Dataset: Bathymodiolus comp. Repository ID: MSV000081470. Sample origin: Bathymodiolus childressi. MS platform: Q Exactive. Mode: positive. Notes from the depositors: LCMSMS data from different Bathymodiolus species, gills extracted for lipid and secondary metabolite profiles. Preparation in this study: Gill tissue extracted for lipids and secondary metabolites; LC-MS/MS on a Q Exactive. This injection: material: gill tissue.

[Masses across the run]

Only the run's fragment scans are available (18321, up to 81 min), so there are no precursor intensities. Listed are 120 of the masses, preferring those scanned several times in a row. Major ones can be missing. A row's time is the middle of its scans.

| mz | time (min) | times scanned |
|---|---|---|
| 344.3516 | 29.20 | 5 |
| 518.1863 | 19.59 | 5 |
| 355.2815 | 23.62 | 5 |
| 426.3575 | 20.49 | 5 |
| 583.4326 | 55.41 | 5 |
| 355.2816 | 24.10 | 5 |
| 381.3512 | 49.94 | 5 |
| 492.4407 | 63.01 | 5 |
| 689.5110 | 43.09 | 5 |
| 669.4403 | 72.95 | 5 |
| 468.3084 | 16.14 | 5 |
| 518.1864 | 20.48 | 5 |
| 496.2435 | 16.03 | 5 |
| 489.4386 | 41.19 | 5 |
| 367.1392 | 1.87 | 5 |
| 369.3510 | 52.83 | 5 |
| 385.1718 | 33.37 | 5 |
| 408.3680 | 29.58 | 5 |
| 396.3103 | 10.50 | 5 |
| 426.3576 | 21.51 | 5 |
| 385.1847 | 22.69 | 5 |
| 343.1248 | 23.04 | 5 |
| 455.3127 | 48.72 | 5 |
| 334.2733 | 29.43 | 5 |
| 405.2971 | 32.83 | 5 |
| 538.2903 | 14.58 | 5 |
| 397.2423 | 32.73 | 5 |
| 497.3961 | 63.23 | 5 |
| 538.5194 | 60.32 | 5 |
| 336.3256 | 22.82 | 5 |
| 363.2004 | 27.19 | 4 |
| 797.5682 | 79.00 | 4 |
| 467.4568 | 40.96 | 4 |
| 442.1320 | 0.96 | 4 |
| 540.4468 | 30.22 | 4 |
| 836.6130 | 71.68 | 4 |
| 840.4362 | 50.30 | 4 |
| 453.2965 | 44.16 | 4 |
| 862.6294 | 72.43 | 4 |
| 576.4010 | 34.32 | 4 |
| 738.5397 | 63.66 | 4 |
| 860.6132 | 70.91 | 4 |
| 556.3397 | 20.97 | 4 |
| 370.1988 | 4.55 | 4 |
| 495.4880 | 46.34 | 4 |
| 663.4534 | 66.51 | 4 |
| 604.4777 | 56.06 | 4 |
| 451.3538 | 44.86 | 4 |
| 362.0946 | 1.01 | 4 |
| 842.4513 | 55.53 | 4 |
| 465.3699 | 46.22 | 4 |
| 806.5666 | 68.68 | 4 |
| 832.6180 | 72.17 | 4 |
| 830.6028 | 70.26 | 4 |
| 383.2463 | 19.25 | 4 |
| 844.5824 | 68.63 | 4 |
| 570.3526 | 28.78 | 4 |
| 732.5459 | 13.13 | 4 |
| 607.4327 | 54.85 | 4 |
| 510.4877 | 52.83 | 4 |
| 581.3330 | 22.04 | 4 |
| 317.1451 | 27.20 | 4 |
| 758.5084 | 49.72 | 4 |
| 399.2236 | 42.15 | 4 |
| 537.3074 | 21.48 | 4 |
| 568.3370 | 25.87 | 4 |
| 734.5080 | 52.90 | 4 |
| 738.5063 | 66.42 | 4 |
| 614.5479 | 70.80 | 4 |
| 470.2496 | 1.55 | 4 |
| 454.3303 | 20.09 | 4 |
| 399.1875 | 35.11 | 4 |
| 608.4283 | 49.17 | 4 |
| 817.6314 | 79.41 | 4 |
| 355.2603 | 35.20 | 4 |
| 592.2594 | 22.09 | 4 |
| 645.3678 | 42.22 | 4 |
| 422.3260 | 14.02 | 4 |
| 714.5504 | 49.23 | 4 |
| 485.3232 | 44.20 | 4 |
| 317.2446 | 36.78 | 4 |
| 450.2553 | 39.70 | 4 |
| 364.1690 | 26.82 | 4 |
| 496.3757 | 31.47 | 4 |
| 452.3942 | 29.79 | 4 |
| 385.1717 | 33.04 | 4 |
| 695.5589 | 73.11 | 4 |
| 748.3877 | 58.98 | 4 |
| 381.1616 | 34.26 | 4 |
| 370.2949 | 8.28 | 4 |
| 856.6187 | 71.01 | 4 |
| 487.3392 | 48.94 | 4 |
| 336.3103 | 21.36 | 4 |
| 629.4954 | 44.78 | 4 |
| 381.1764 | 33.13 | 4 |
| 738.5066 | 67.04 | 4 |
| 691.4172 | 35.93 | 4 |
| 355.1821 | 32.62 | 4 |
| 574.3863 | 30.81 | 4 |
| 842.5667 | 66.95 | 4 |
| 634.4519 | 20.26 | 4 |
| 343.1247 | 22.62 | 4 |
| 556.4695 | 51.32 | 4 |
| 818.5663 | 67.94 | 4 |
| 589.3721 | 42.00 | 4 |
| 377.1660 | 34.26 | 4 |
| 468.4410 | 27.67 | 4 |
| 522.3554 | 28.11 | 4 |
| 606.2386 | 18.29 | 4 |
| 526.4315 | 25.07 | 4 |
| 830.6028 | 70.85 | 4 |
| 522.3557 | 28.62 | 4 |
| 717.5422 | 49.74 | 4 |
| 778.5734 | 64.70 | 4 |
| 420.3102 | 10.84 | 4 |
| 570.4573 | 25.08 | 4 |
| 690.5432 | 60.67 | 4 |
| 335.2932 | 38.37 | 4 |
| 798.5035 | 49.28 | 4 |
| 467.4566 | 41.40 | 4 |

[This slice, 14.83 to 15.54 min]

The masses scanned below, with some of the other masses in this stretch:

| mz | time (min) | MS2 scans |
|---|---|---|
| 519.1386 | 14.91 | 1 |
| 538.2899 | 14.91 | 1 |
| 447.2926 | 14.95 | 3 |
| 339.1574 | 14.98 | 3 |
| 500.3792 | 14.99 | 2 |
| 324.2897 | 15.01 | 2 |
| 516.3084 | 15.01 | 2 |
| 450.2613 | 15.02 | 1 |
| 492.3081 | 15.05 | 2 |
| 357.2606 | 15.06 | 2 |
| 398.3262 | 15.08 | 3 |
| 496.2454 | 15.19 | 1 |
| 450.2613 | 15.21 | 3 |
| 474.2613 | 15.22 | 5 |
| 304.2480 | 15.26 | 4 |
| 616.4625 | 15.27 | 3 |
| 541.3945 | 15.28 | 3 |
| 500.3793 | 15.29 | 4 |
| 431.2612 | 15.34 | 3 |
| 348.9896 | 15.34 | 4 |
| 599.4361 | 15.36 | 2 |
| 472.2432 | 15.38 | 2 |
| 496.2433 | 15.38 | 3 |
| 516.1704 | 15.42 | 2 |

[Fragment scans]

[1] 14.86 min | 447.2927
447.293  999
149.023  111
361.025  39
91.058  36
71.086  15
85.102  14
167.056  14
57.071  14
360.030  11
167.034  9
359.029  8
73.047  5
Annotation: The ion is C21H44NaO8+. This ion alone may not settle the call.

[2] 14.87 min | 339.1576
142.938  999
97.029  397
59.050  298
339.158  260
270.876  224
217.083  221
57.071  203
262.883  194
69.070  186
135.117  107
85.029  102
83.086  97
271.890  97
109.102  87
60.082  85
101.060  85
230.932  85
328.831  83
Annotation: Low-mass fragments fit 135.117 C10H15+, 109.102 C8H13+, 101.060 C5H9O2+, 97.029 C5H5O2+, 85.029 C4H5O2+, 83.086 C6H11+, 69.070 C5H9+, 60.082 C3H10N+, 57.071 C4H9+.

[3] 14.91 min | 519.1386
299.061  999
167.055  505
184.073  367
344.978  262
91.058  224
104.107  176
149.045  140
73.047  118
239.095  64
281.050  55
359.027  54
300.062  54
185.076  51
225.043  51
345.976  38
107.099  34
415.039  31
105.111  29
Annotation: Reads as siloxane background ion.

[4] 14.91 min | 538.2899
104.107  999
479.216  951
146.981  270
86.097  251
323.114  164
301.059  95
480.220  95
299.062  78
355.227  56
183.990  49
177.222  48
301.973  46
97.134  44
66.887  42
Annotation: Tentatively the lipid LPC 18:4 (C26H46NO7P, [M+Na]+).
Peak formulas, by exact mass: 86.097: C5H12N+; 104.107: C5H14NO+; 146.981: C2H5NaO4P+

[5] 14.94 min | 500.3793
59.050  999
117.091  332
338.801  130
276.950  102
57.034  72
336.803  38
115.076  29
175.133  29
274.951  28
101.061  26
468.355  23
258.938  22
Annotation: PPG (8), CC(O)COC(C)COC(C)COC(C)COC(C)COC(C)COC(C)COC(C)CO or a close isomer (C24H50O9, [M+NH4]+).
Peak formulas, by exact mass: 57.034: C3H5O+; 59.050: C3H7O+; 117.091: C6H13O2+
Chance of each structure for C24H50O9 [M+NH4]+: 40% PPG (8), CC(O)COC(C)COC(C)COC(C)COC(C)COC(C)COC(C)COC(C)CO; 10% CC(O)COC(C)COC(C)COC(C)COCC(C)OCC(C)OCC(C)OCC(C)O; 50% something else

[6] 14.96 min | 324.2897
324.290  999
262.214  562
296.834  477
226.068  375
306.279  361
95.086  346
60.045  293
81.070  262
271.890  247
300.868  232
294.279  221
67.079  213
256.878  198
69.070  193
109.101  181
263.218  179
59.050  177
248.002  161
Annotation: Ion formula probably C20H38NO2+.

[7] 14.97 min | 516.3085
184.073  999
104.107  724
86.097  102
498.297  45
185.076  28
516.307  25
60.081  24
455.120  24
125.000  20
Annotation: lysophosphatidylcholine; LPC 18:4; C26H46NO7P; [M+H]+.
Peak formulas, by exact mass: 86.097: C5H12N+; 104.107: C5H14NO+; 184.073: C5H15NO4P+; 516.307: precursor

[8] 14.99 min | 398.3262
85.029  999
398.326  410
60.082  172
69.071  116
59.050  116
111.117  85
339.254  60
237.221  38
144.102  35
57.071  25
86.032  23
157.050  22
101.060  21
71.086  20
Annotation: CAR 16:1, C23H43NO4, [M+H]+; acylcarnitine by its class-specific fragments.
Peak formulas, by exact mass: 59.050: C3H7O+; 60.082: C3H10N+; 69.071: C5H9+; 85.029: C4H5O2+; 111.117: C8H15+; 339.254: C20H35O4+; 398.326: precursor

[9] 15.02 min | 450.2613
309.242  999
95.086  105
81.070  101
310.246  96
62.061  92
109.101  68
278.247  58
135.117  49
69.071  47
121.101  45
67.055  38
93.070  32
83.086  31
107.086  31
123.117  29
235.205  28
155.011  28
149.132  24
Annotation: lysophosphatidylethanolamine; LPE 16:2; C21H40NO7P; [M+H]+.
Peak formulas, by exact mass: 62.061: C2H8NO+; 69.071: C5H9+; 81.070: C6H9+; 95.086: C7H11+; 109.101: C8H13+; 121.101: C9H13+; 135.117: C10H15+; 309.242: C19H33O3+

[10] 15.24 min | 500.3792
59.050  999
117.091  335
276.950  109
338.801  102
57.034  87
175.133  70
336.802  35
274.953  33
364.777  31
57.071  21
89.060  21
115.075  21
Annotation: PPG (8), CC(O)COC(C)COC(C)COC(C)COC(C)COC(C)COC(C)COC(C)CO or a close isomer (C24H50O9, [M+NH4]+). Likely class: Organooxygen compounds.
Peak formulas, by exact mass: 57.034: C3H5O+; 59.050: C3H7O+; 117.091: C6H13O2+; 175.133: C9H19O3+
Chance of each structure for C24H50O9 [M+NH4]+: 40% PPG (8), CC(O)COC(C)COC(C)COC(C)COC(C)COC(C)COC(C)COC(C)CO; 10% CC(O)COC(C)COC(C)COC(C)COCC(C)OCC(C)OCC(C)OCC(C)O; 50% something else

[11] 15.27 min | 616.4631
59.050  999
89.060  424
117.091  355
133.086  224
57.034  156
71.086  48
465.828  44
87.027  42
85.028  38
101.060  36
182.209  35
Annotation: PPG (10), CC(O)COC(C)COC(C)COC(C)COC(C)COC(C)COC(C)COC(C)COC(C)COC(C)CO or a close isomer (C30H62O11, [M+NH4]+).
Peak formulas, by exact mass: 57.034: C3H5O+; 59.050: C3H7O+; 71.086: C5H11+; 89.060: C4H9O2+; 117.091: C6H13O2+; 133.086: C6H13O3+
Chance of each structure for C30H62O11 [M+NH4]+: 34% PPG (10), CC(O)COC(C)COC(C)COC(C)COC(C)COC(C)COC(C)COC(C)COC(C)COC(C)CO; 66% something else

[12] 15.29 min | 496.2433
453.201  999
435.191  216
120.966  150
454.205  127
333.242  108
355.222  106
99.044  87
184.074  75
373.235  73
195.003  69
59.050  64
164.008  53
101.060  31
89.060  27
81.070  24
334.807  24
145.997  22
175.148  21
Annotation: The ion is C23H40NNaO7P+.
Peak formulas, by exact mass: 59.050: C3H7O+; 99.044: C5H7O2+; 164.008: C2H8NNaO4P+; 195.003: C3H9NaO6P+; 333.242: C21H33O3+; 435.191: C21H33NaO6P+; 453.201: C21H35NaO7P+

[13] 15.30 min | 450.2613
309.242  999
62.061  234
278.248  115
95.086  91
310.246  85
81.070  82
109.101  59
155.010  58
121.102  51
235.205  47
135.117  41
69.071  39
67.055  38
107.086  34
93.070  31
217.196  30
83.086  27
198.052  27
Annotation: Lipid: LPE 16:2 (C21H40NO7P, [M+H]+). The chain is known only by its carbons and double bonds.
Peak formulas, by exact mass: 62.061: C2H8NO+; 81.070: C6H9+; 95.086: C7H11+; 109.101: C8H13+; 121.102: C9H13+; 135.117: C10H15+; 155.010: C3H8O5P+; 235.205: C16H27O+; 278.248: C18H32NO+; 309.242: C19H33O3+

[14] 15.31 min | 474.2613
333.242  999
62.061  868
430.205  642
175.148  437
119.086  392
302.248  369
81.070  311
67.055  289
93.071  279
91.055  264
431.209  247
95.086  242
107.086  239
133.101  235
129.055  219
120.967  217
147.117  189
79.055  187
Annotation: LPE 18:4, C23H40NO7P, [M+H]+; lysophosphatidylethanolamine by its class-specific fragments. Double-bond position and branching are not determined.
Peak formulas, by exact mass: 62.061: C2H8NO+; 67.055: C5H7+; 79.055: C6H7+; 81.070: C6H9+; 91.055: C7H7+; 93.071: C7H9+; 95.086: C7H11+; 107.086: C8H11+; 119.086: C9H11+; 129.055: C6H9O3+; 133.101: C10H13+; 147.117: C11H15+; 175.148: C13H19+; 302.248: C20H32NO+; 333.242: C21H33O3+

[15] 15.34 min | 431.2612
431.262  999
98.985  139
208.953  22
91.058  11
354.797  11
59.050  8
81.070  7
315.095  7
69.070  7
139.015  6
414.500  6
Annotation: The ion is C20H40NaO8+. This ion alone may not settle the call.
Peak formulas, by exact mass: 59.050: C3H7O+; 69.070: C5H9+; 81.070: C6H9+; 431.262: precursor

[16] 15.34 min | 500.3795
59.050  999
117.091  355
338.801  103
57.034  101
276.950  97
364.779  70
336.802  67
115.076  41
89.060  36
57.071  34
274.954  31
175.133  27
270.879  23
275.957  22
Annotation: PPG (8), CC(O)COC(C)COC(C)COC(C)COC(C)COC(C)COC(C)COC(C)CO or a close isomer (C24H50O9, [M+NH4]+).
Peak formulas, by exact mass: 57.034: C3H5O+; 59.050: C3H7O+; 115.076: C6H11O2+; 117.091: C6H13O2+
Chance of each structure for C24H50O9 [M+NH4]+: 40% PPG (8), CC(O)COC(C)COC(C)COC(C)COC(C)COC(C)COC(C)COC(C)CO; 10% CC(O)COC(C)COC(C)COC(C)COCC(C)OCC(C)OCC(C)OCC(C)O; 50% something else

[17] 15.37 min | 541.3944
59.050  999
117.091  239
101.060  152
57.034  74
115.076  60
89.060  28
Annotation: [M+H]+ of PPG (9) (C27H56O10); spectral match. CC(O)COC(C)COC(C)COC(C)COC(C)COC(C)COC(C)COC(C)COC(C)CO.
Peak formulas, by exact mass: 57.034: C3H5O+; 59.050: C3H7O+; 115.076: C6H11O2+; 117.091: C6H13O2+

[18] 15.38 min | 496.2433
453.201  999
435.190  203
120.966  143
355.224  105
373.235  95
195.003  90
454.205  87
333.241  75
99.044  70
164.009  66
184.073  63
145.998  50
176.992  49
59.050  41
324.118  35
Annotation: The ion is C23H40NNaO7P+.
Peak formulas, by exact mass: 59.050: C3H7O+; 99.044: C5H7O2+; 145.998: C2H6NNaO3P+; 164.009: C2H8NNaO4P+; 176.992: C3H7NaO5P+; 195.003: C3H9NaO6P+; 333.241: C19H34NaO3+; 453.201: C21H35NaO7P+

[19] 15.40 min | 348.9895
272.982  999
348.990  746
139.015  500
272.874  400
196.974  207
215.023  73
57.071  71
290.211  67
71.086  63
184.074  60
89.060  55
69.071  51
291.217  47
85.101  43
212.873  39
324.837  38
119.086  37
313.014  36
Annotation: The ion is C9H18Cl3NaO4P+.

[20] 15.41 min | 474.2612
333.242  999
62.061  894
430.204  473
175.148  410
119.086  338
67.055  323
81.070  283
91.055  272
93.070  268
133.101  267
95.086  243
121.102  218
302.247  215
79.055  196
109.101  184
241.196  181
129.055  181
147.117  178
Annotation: Level 3: LPE 18:4 | C23H40NO7P | [M+H]+.
Peak formulas, by exact mass: 62.061: C2H8NO+; 67.055: C5H7+; 79.055: C6H7+; 81.070: C6H9+; 91.055: C7H7+; 93.070: C7H9+; 95.086: C7H11+; 109.101: C8H13+; 119.086: C9H11+; 121.102: C9H13+; 129.055: C6H9O3+; 133.101: C10H13+; 147.117: C11H15+; 175.148: C13H19+; 241.196: C18H25+

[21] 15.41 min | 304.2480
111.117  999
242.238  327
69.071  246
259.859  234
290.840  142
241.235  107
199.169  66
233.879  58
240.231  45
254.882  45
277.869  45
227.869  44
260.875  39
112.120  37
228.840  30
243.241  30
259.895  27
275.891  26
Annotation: Tentatively 2,2,4-Trimethyl-1,3-pentadienol diisobutyrate, CC(C)C(=O)OCC(C)(C)C(OC(=O)C(C)C)C(C)C (C16H30O4, [M+NH4]+).
Peak formulas, by exact mass: 69.071: C5H9+; 111.117: C8H15+; 199.169: C12H23O2+
Chance of each structure for C16H30O4 [M+NH4]+: 69% 2,2,4-Trimethyl-1,3-pentadienol diisobutyrate, CC(C)C(=O)OCC(C)(C)C(OC(=O)C(C)C)C(C)C; 5% (3-butanoyloxy-2,2,4-trimethylpentyl) butanoate, CCCC(=O)OCC(C)(C)C(OC(=O)CCC)C(C)C; 26% something else

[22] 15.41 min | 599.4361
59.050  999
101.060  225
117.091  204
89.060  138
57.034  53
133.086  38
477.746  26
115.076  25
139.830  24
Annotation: [M+H]+ of C30H62O11; a weak lead is CC(O)COC(C)COC(C)COC(C)COC(C)COCC(C)OCC(C)OCC(C)OCC(C)OCC(C)O or something close to it.
Peak formulas, by exact mass: 57.034: C3H5O+; 59.050: C3H7O+; 89.060: C4H9O2+; 101.060: C5H9O2+; 117.091: C6H13O2+

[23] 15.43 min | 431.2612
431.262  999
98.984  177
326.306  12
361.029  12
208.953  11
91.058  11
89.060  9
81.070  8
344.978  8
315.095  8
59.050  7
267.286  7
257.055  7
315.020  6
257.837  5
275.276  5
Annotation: The ion is C20H40NaO8+. This ion alone may not settle the call.
Peak formulas, by exact mass: 59.050: C3H7O+; 81.070: C6H9+; 89.060: C4H9O2+; 431.262: precursor

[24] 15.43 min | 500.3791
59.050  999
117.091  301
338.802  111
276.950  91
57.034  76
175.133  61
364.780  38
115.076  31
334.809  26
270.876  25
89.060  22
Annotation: PPG (8), CC(O)COC(C)COC(C)COC(C)COC(C)COC(C)COC(C)COC(C)CO or a close isomer (C24H50O9, [M+NH4]+).
Peak formulas, by exact mass: 57.034: C3H5O+; 59.050: C3H7O+; 117.091: C6H13O2+; 175.133: C9H19O3+
Chance of each structure for C24H50O9 [M+NH4]+: 40% PPG (8), CC(O)COC(C)COC(C)COC(C)COC(C)COC(C)COC(C)COC(C)CO; 10% CC(O)COC(C)COC(C)COC(C)COCC(C)OCC(C)OCC(C)OCC(C)O; 50% something else

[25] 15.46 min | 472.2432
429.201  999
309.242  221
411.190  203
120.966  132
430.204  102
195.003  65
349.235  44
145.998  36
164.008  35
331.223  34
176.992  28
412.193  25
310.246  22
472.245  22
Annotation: Tentatively the lipid LPE 16:2 (C21H40NO7P, [M+Na]+).
Peak formulas, by exact mass: 195.003: C3H9NaO6P+; 349.235: C19H34NaO4+; 429.201: C19H35NaO7P+; 472.245: precursor

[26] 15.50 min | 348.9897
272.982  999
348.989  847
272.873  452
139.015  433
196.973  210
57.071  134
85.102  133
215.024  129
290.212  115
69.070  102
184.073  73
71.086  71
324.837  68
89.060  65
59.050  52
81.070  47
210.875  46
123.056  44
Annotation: Likely Tris(1-chloro-2-propyl)phosphate, CC(CCl)OP(=O)(OC(C)CCl)OC(C)CCl or a close isomer (C9H18Cl3O4P, [M+Na]+).
Peak formulas, by exact mass: 57.071: C4H9+; 59.050: C3H7O+; 69.070: C5H9+; 71.086: C5H11+; 81.070: C6H9+; 85.102: C6H13+; 272.982: C6H13Cl2NaO4P+; 348.989: precursor
Chance of each structure for C9H18Cl3O4P [M+Na]+: 47% Tris(1-chloro-2-propyl)phosphate, CC(CCl)OP(=O)(OC(C)CCl)OC(C)CCl; 9% Tris(3-chloropropyl) phosphate, O=P(OCCCCl)(OCCCCl)OCCCCl; 6% Tris(2-chloropropyl) phosphate, CC(Cl)COP(=O)(OCC(C)Cl)OCC(C)Cl; 5% bis(1-chloropropan-2-yl) 2-chloropropyl phosphate, CC(Cl)COP(=O)(OC(C)CCl)OC(C)CCl; 33% something else

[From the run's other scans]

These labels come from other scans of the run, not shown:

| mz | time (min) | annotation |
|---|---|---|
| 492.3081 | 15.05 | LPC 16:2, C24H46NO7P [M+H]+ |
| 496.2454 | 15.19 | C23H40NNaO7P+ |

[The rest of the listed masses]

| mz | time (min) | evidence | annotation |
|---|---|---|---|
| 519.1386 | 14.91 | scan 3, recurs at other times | probably a siloxane background ion (perhaps background, or a peak's tail) |
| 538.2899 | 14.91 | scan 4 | tentatively LPC 18:4, C26H46NO7P [M+Na]+ |
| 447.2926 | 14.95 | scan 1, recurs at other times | probably C21H44NaO8+ (perhaps background, or a peak's tail) |
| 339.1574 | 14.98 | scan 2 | unknown |
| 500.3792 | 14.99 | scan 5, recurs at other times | PPG (8) or an isomer, C24H50O9 [M+NH4]+, usually a lab contaminant (perhaps background, or a peak's tail) |
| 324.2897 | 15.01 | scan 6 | tentatively C20H38NO2+ |
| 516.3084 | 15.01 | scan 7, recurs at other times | LPC 18:4, C26H46NO7P [M+H]+ (perhaps background, or a peak's tail) |
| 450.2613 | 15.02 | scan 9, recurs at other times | LPE 16:2, C21H40NO7P [M+H]+ (perhaps background, or a peak's tail) |
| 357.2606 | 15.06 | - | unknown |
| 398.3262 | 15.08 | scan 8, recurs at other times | CAR 16:1, C23H43NO4 [M+H]+ (perhaps background, or a peak's tail) |
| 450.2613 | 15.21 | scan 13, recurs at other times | LPE 16:2, C21H40NO7P [M+H]+ (perhaps background, or a peak's tail) |
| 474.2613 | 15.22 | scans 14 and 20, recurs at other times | LPE 18:4, C23H40NO7P [M+H]+ (perhaps background, or a peak's tail) |
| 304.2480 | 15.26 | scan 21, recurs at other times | tentatively 2,2,4-Trimethyl-1,3-pentadienol diisobutyrate, C16H30O4 [M+NH4]+, usually a lab contaminant (perhaps background, or a peak's tail) |
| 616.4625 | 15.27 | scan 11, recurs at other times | PPG (10) or an isomer, C30H62O11 [M+NH4]+, usually a lab contaminant (perhaps background, or a peak's tail) |
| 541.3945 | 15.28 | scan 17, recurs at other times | putatively PPG (9), C27H56O10 [M+H]+, usually a lab contaminant (perhaps background, or a peak's tail) |
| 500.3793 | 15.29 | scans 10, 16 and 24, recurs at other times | PPG (8) or an isomer, C24H50O9 [M+NH4]+, usually a lab contaminant (perhaps background, or a peak's tail) |
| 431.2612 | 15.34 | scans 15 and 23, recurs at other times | probably C20H40NaO8+ (perhaps background, or a peak's tail) |
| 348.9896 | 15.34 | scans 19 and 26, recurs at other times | likely Tris(1-chloro-2-propyl)phosphate or an isomer, C9H18Cl3O4P [M+Na]+, usually a lab contaminant (perhaps background, or a peak's tail) |
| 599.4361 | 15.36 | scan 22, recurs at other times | tentatively CC(O)COC(C)COC(C)COC(C)COC(C)COCC(C)OCC(C)OCC(C)OCC(C)OCC(C)O or an isomer, C30H62O11 [M+H]+, usually a lab contaminant (perhaps background, or a peak's tail) |
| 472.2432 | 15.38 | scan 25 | tentatively LPE 16:2, C21H40NO7P [M+Na]+ |
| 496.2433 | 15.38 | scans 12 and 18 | C23H40NNaO7P+ |
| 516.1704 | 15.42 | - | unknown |